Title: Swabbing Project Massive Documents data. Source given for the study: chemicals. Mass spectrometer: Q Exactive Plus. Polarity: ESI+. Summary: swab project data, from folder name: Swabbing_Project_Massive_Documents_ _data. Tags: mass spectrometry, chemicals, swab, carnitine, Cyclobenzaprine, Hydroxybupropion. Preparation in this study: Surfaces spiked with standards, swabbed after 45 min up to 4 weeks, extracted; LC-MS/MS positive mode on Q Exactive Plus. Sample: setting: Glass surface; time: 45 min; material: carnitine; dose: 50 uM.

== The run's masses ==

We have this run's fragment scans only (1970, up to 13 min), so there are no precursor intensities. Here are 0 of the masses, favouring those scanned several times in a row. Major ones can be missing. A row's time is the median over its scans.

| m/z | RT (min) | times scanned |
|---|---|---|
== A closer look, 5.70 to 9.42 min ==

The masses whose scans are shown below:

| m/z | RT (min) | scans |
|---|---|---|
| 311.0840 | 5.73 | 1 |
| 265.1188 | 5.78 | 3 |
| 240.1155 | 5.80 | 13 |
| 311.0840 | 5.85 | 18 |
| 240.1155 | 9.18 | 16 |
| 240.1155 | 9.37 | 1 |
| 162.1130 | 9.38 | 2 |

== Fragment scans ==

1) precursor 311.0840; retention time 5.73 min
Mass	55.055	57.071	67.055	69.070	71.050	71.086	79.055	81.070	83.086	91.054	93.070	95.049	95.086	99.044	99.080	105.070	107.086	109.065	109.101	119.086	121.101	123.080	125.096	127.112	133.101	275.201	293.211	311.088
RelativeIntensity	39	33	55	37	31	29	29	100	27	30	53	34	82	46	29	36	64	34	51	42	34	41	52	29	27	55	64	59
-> Fragments with one fitting formula: 119.086 C9H11+, 109.101 C8H13+, 107.086 C8H11+, 105.070 C8H9+, 95.086 C7H11+, 93.070 C7H9+, 91.054 C7H7+, 83.086 C6H11+, 81.070 C6H9+, 79.055 C6H7+, 71.086 C5H11+, 71.050 C4H7O+, 69.070 C5H9+, 67.055 C5H7+, 57.071 C4H9+, 55.055 C4H7+. No confident formula. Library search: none.

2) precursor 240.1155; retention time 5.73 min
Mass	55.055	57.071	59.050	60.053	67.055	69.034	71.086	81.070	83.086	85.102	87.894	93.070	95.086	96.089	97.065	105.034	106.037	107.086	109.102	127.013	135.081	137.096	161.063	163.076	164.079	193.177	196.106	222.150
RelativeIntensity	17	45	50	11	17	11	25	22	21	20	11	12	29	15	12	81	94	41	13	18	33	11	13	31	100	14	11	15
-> Ion formula probably C13H19ClNO+. The call may need more than this one scan. Estimated probability 0.53.
Peak assignments: 55.055 C4H7+; 57.071 C4H9+; 59.050 C3H7O+; 67.055 C5H7+; 69.034 C4H5O+; 71.086 C5H11+; 81.070 C6H9+; 83.086 C6H11+; 85.102 C6H13+; 93.070 C7H9+; 95.086 C7H11+; 97.065 C6H9O+; 105.034 C7H5O+; 107.086 C8H11+; 109.102 C8H13+; 135.081 C9H11O+; 137.096 C9H13O+

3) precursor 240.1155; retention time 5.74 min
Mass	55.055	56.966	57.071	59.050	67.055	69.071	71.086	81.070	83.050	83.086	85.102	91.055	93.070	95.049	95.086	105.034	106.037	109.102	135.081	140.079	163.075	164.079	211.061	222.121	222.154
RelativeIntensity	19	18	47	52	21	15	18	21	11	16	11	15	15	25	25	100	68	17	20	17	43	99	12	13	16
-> Ion formula probably C13H19ClNO+. Estimated probability 0.65.
Structure candidates for C13H18ClNO [M+H]+, most likely first: N-(6-chlorohexyl)benzamide, O=C(NCCCCCCCl)c1ccccc1: 32%; not listed: 68%
Peak assignments: 55.055 C4H7+; 57.071 C4H9+; 59.050 C3H7O+; 67.055 C5H7+; 69.071 C5H9+; 71.086 C5H11+; 81.070 C6H9+; 83.050 C5H7O+; 83.086 C6H11+; 85.102 C6H13+; 91.055 C7H7+; 93.070 C7H9+; 95.049 C6H7O+; 95.086 C7H11+; 105.034 C7H5O+; 109.102 C8H13+; 135.081 C9H11O+

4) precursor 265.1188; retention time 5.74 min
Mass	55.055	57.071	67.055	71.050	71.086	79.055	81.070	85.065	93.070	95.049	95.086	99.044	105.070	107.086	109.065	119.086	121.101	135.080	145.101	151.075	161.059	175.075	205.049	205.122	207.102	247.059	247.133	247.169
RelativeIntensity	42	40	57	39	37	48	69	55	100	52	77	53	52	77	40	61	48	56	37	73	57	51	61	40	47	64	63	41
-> Ion formula probably C13H17N2O4+. A better scan would help confirm this. Estimated probability 0.85.
Structure candidates for C13H16N2O4 [M+H]+, most likely first: Phenylacetylglutamine, NC(=O)CCC(NC(=O)Cc1ccccc1)C(=O)O: 18%; not listed: 82%
Peak assignments: 55.055 C4H7+; 57.071 C4H9+; 67.055 C5H7+; 71.050 C4H7O+; 71.086 C5H11+; 79.055 C6H7+; 81.070 C6H9+; 85.065 C5H9O+; 93.070 C7H9+; 95.049 C6H7O+; 95.086 C7H11+; 99.044 C5H7O2+; 105.070 C8H9+; 107.086 C8H11+; 109.065 C7H9O+; 119.086 C9H11+; 121.101 C9H13+; 135.080 C9H11O+; 145.101 C11H13+; 151.075 C9H11O2+; 161.059 C10H9O2+; 175.075 C11H11O2+ (C2H6N2O2 lost); 205.049 C11H9O4+ (C2H8N2 lost); 207.102 C12H15O3+ (CH2N2O lost)

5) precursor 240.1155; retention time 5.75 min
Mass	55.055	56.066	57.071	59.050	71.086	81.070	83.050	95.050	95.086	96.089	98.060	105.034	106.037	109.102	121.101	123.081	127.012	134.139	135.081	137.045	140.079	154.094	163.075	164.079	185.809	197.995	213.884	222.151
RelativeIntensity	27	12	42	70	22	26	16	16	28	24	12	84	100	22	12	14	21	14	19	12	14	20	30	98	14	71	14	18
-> Ion formula probably C13H19ClNO+. The call may need more than this one scan. Estimated probability 0.54.
Peak assignments: 55.055 C4H7+; 57.071 C4H9+; 59.050 C3H7O+; 71.086 C5H11+; 81.070 C6H9+; 83.050 C5H7O+; 95.050 C6H7O+; 95.086 C7H11+; 98.060 C5H8NO+; 105.034 C7H5O+; 109.102 C8H13+; 121.101 C9H13+; 123.081 C8H11O+; 135.081 C9H11O+

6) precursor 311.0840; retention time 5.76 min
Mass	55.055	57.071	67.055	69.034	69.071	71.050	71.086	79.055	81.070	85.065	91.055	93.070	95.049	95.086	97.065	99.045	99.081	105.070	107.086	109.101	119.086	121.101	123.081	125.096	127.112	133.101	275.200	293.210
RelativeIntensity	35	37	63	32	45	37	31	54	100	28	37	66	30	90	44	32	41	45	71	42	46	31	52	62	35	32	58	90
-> Fragments with one fitting formula: 119.086 C9H11+, 109.101 C8H13+, 107.086 C8H11+, 105.070 C8H9+, 95.086 C7H11+, 93.070 C7H9+, 91.055 C7H7+, 81.070 C6H9+, 79.055 C6H7+, 71.086 C5H11+, 71.050 C4H7O+, 69.071 C5H9+, 69.034 C4H5O+, 67.055 C5H7+, 57.071 C4H9+, 55.055 C4H7+. No confident formula. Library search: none.

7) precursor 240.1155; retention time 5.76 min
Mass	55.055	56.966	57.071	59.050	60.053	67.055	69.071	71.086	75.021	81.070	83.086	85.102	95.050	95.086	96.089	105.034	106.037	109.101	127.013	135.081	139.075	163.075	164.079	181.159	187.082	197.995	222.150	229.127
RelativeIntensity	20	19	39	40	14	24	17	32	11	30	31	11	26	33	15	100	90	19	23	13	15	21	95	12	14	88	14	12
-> Ion formula probably C13H19ClNO+. The call may need more than this one scan. Estimated probability 0.55.
Peak assignments: 55.055 C4H7+; 57.071 C4H9+; 59.050 C3H7O+; 67.055 C5H7+; 69.071 C5H9+; 71.086 C5H11+; 81.070 C6H9+; 83.086 C6H11+; 85.102 C6H13+; 95.050 C6H7O+; 95.086 C7H11+; 105.034 C7H5O+; 109.101 C8H13+; 135.081 C9H11O+

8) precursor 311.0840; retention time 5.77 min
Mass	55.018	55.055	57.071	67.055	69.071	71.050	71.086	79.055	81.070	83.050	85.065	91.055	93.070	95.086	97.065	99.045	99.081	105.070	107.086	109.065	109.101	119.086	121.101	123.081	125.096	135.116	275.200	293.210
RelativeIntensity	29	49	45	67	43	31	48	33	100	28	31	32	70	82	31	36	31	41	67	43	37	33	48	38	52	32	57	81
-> Fragments with one fitting formula: 119.086 C9H11+, 109.101 C8H13+, 107.086 C8H11+, 105.070 C8H9+, 97.065 C6H9O+, 95.086 C7H11+, 93.070 C7H9+, 91.055 C7H7+, 81.070 C6H9+, 79.055 C6H7+, 71.086 C5H11+, 71.050 C4H7O+, 69.071 C5H9+, 67.055 C5H7+, 57.071 C4H9+, 55.055 C4H7+, 55.018 C3H3O+. No confident formula. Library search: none.

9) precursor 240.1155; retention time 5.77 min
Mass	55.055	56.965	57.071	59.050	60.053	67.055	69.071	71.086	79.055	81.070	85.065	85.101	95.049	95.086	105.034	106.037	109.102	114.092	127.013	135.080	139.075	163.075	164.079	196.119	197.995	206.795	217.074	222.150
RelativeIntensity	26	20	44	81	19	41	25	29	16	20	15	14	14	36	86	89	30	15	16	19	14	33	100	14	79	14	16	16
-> Ion formula probably C13H19ClNO+. The call may need more than this one scan. Estimated probability 0.55.
Peak assignments: 55.055 C4H7+; 57.071 C4H9+; 59.050 C3H7O+; 67.055 C5H7+; 69.071 C5H9+; 71.086 C5H11+; 79.055 C6H7+; 81.070 C6H9+; 85.065 C5H9O+; 85.101 C6H13+; 95.049 C6H7O+; 95.086 C7H11+; 105.034 C7H5O+; 109.102 C8H13+; 114.092 C6H12NO+; 135.080 C9H11O+

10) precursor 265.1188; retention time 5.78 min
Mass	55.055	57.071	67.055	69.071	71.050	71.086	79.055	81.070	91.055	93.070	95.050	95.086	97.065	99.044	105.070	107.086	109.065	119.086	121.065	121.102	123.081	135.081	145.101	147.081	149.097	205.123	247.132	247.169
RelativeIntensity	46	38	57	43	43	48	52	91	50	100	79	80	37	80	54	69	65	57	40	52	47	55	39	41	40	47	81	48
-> Ion formula probably C13H17N2O4+. A better scan would help confirm this. Estimated probability 0.85.
Structure candidates for C13H16N2O4 [M+H]+, most likely first: Phenylacetylglutamine, NC(=O)CCC(NC(=O)Cc1ccccc1)C(=O)O: 18%; not listed: 82%
Peak assignments: 55.055 C4H7+; 57.071 C4H9+; 67.055 C5H7+; 69.071 C5H9+; 71.050 C4H7O+; 71.086 C5H11+; 79.055 C6H7+; 81.070 C6H9+; 91.055 C7H7+; 93.070 C7H9+; 95.050 C6H7O+; 95.086 C7H11+; 97.065 C6H9O+; 99.044 C5H7O2+; 105.070 C8H9+; 107.086 C8H11+; 109.065 C7H9O+; 119.086 C9H11+; 121.065 C8H9O+; 121.102 C9H13+; 123.081 C8H11O+; 135.081 C9H11O+; 145.101 C11H13+; 147.081 C10H11O+; 149.097 C10H13O+

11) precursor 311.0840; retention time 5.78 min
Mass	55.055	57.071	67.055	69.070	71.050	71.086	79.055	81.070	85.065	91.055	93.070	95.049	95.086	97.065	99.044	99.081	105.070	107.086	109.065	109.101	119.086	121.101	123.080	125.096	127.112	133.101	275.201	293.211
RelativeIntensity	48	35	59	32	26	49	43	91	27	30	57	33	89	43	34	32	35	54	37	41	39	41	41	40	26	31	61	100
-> Fragments with one fitting formula: 119.086 C9H11+, 109.101 C8H13+, 107.086 C8H11+, 105.070 C8H9+, 95.086 C7H11+, 93.070 C7H9+, 91.055 C7H7+, 81.070 C6H9+, 79.055 C6H7+, 71.086 C5H11+, 71.050 C4H7O+, 69.070 C5H9+, 67.055 C5H7+, 57.071 C4H9+, 55.055 C4H7+. No confident formula. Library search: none.

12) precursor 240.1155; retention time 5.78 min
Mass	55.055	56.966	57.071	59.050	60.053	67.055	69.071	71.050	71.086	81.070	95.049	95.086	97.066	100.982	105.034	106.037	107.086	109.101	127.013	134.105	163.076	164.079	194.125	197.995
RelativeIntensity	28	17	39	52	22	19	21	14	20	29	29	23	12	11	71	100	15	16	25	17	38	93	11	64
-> Ion formula probably C13H19ClNO+. The call may need more than this one scan. Estimated probability 0.53.
Peak assignments: 55.055 C4H7+; 57.071 C4H9+; 59.050 C3H7O+; 67.055 C5H7+; 69.071 C5H9+; 71.050 C4H7O+; 71.086 C5H11+; 81.070 C6H9+; 95.049 C6H7O+; 95.086 C7H11+; 97.066 C6H9O+; 105.034 C7H5O+; 107.086 C8H11+; 109.101 C8H13+

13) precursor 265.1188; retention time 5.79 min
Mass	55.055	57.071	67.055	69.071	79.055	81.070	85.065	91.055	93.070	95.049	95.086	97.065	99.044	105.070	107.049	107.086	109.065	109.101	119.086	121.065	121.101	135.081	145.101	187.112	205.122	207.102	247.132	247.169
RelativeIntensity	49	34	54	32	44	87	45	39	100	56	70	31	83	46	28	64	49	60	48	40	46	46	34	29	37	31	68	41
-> Ion formula probably C13H17N2O4+. A better scan would help confirm this. Estimated probability 0.85.
Structure candidates for C13H16N2O4 [M+H]+, most likely first: Phenylacetylglutamine, NC(=O)CCC(NC(=O)Cc1ccccc1)C(=O)O: 18%; not listed: 82%
Peak assignments: 55.055 C4H7+; 57.071 C4H9+; 67.055 C5H7+; 69.071 C5H9+; 79.055 C6H7+; 81.070 C6H9+; 85.065 C5H9O+; 91.055 C7H7+; 93.070 C7H9+; 95.049 C6H7O+; 95.086 C7H11+; 97.065 C6H9O+; 99.044 C5H7O2+; 105.070 C8H9+; 107.049 C7H7O+; 107.086 C8H11+; 109.065 C7H9O+; 109.101 C8H13+; 119.086 C9H11+; 121.065 C8H9O+; 121.101 C9H13+; 135.081 C9H11O+; 145.101 C11H13+; 207.102 C12H15O3+ (CH2N2O lost)

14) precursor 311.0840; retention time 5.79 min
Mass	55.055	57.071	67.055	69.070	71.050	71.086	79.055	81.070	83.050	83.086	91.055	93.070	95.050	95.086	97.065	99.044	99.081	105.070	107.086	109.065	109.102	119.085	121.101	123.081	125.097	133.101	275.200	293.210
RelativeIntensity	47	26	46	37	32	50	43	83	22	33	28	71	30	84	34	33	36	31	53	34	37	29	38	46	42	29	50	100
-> Fragments with one fitting formula: 119.085 C9H11+, 109.102 C8H13+, 107.086 C8H11+, 105.070 C8H9+, 99.081 C6H11O+, 95.086 C7H11+, 93.070 C7H9+, 91.055 C7H7+, 83.086 C6H11+, 81.070 C6H9+, 79.055 C6H7+, 71.086 C5H11+, 71.050 C4H7O+, 69.070 C5H9+, 67.055 C5H7+, 57.071 C4H9+, 55.055 C4H7+. No confident formula. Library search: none.

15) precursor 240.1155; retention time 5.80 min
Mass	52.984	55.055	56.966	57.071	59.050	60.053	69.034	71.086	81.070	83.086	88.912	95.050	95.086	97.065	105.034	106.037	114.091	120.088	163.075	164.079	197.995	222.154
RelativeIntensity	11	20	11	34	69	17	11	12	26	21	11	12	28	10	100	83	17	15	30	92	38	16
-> Ion formula probably C13H19ClNO+. The call may need more than this one scan. Estimated probability 0.58.
Peak assignments: 55.055 C4H7+; 57.071 C4H9+; 59.050 C3H7O+; 69.034 C4H5O+; 71.086 C5H11+; 81.070 C6H9+; 83.086 C6H11+; 95.050 C6H7O+; 95.086 C7H11+; 97.065 C6H9O+; 105.034 C7H5O+; 114.091 C6H12NO+

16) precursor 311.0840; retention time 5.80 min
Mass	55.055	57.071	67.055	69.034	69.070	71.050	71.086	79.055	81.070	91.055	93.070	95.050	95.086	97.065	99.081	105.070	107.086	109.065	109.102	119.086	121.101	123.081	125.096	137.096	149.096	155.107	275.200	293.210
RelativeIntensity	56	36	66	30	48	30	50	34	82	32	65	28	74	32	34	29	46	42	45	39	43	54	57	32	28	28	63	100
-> Fragments with one fitting formula: 119.086 C9H11+, 109.102 C8H13+, 107.086 C8H11+, 105.070 C8H9+, 95.086 C7H11+, 93.070 C7H9+, 91.055 C7H7+, 81.070 C6H9+, 79.055 C6H7+, 71.086 C5H11+, 71.050 C4H7O+, 69.070 C5H9+, 69.034 C4H5O+, 67.055 C5H7+, 57.071 C4H9+, 55.055 C4H7+. No confident formula. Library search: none.

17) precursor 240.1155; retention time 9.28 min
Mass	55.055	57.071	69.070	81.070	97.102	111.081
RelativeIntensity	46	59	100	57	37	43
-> Ion formula probably C13H19ClNO+. A better scan would help confirm this. Estimated probability 0.74.
Peak assignments: 55.055 C4H7+; 57.071 C4H9+; 69.070 C5H9+; 81.070 C6H9+; 97.102 C7H13+; 111.081 C7H11O+

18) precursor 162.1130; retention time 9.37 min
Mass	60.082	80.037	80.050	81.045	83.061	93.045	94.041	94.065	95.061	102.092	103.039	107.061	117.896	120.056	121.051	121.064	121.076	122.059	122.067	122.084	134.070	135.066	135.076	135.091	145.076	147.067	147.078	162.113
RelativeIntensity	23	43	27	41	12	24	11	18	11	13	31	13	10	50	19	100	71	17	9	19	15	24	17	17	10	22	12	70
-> Composition C7H16NO3+; not identified further.

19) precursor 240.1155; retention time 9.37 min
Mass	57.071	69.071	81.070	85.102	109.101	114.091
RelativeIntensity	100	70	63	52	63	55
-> Ion formula probably C13H19ClNO+. Estimated probability 0.81.
Peak assignments: 57.071 C4H9+; 69.071 C5H9+; 81.070 C6H9+; 85.102 C6H13+; 109.101 C8H13+; 114.091 C6H12NO+

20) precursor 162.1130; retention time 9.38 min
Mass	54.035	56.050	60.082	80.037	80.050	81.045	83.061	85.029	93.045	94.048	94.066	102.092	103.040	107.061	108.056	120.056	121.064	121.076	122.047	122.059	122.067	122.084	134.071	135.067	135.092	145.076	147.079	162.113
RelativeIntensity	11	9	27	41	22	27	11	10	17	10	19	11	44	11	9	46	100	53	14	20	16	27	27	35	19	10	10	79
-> Composition C7H16NO3+; not identified further.

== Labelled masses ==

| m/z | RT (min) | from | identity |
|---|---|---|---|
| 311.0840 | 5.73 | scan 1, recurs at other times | unknown (perhaps background, or a peak's tail) |
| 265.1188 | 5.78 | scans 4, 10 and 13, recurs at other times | tentatively C13H17N2O4+ (perhaps background, or a peak's tail) |
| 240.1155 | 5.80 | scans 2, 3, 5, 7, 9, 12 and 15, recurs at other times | tentatively C13H19ClNO+ (perhaps background, or a peak's tail) |
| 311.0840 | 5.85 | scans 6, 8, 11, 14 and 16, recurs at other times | unknown (perhaps background, or a peak's tail) |
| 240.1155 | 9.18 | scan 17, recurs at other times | tentatively C13H19ClNO+ (perhaps background, or a peak's tail) |
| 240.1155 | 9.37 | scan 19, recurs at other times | tentatively C13H19ClNO+ (perhaps background, or a peak's tail) |
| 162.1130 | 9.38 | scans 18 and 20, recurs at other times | probably C7H16NO3+ (perhaps background, or a peak's tail) |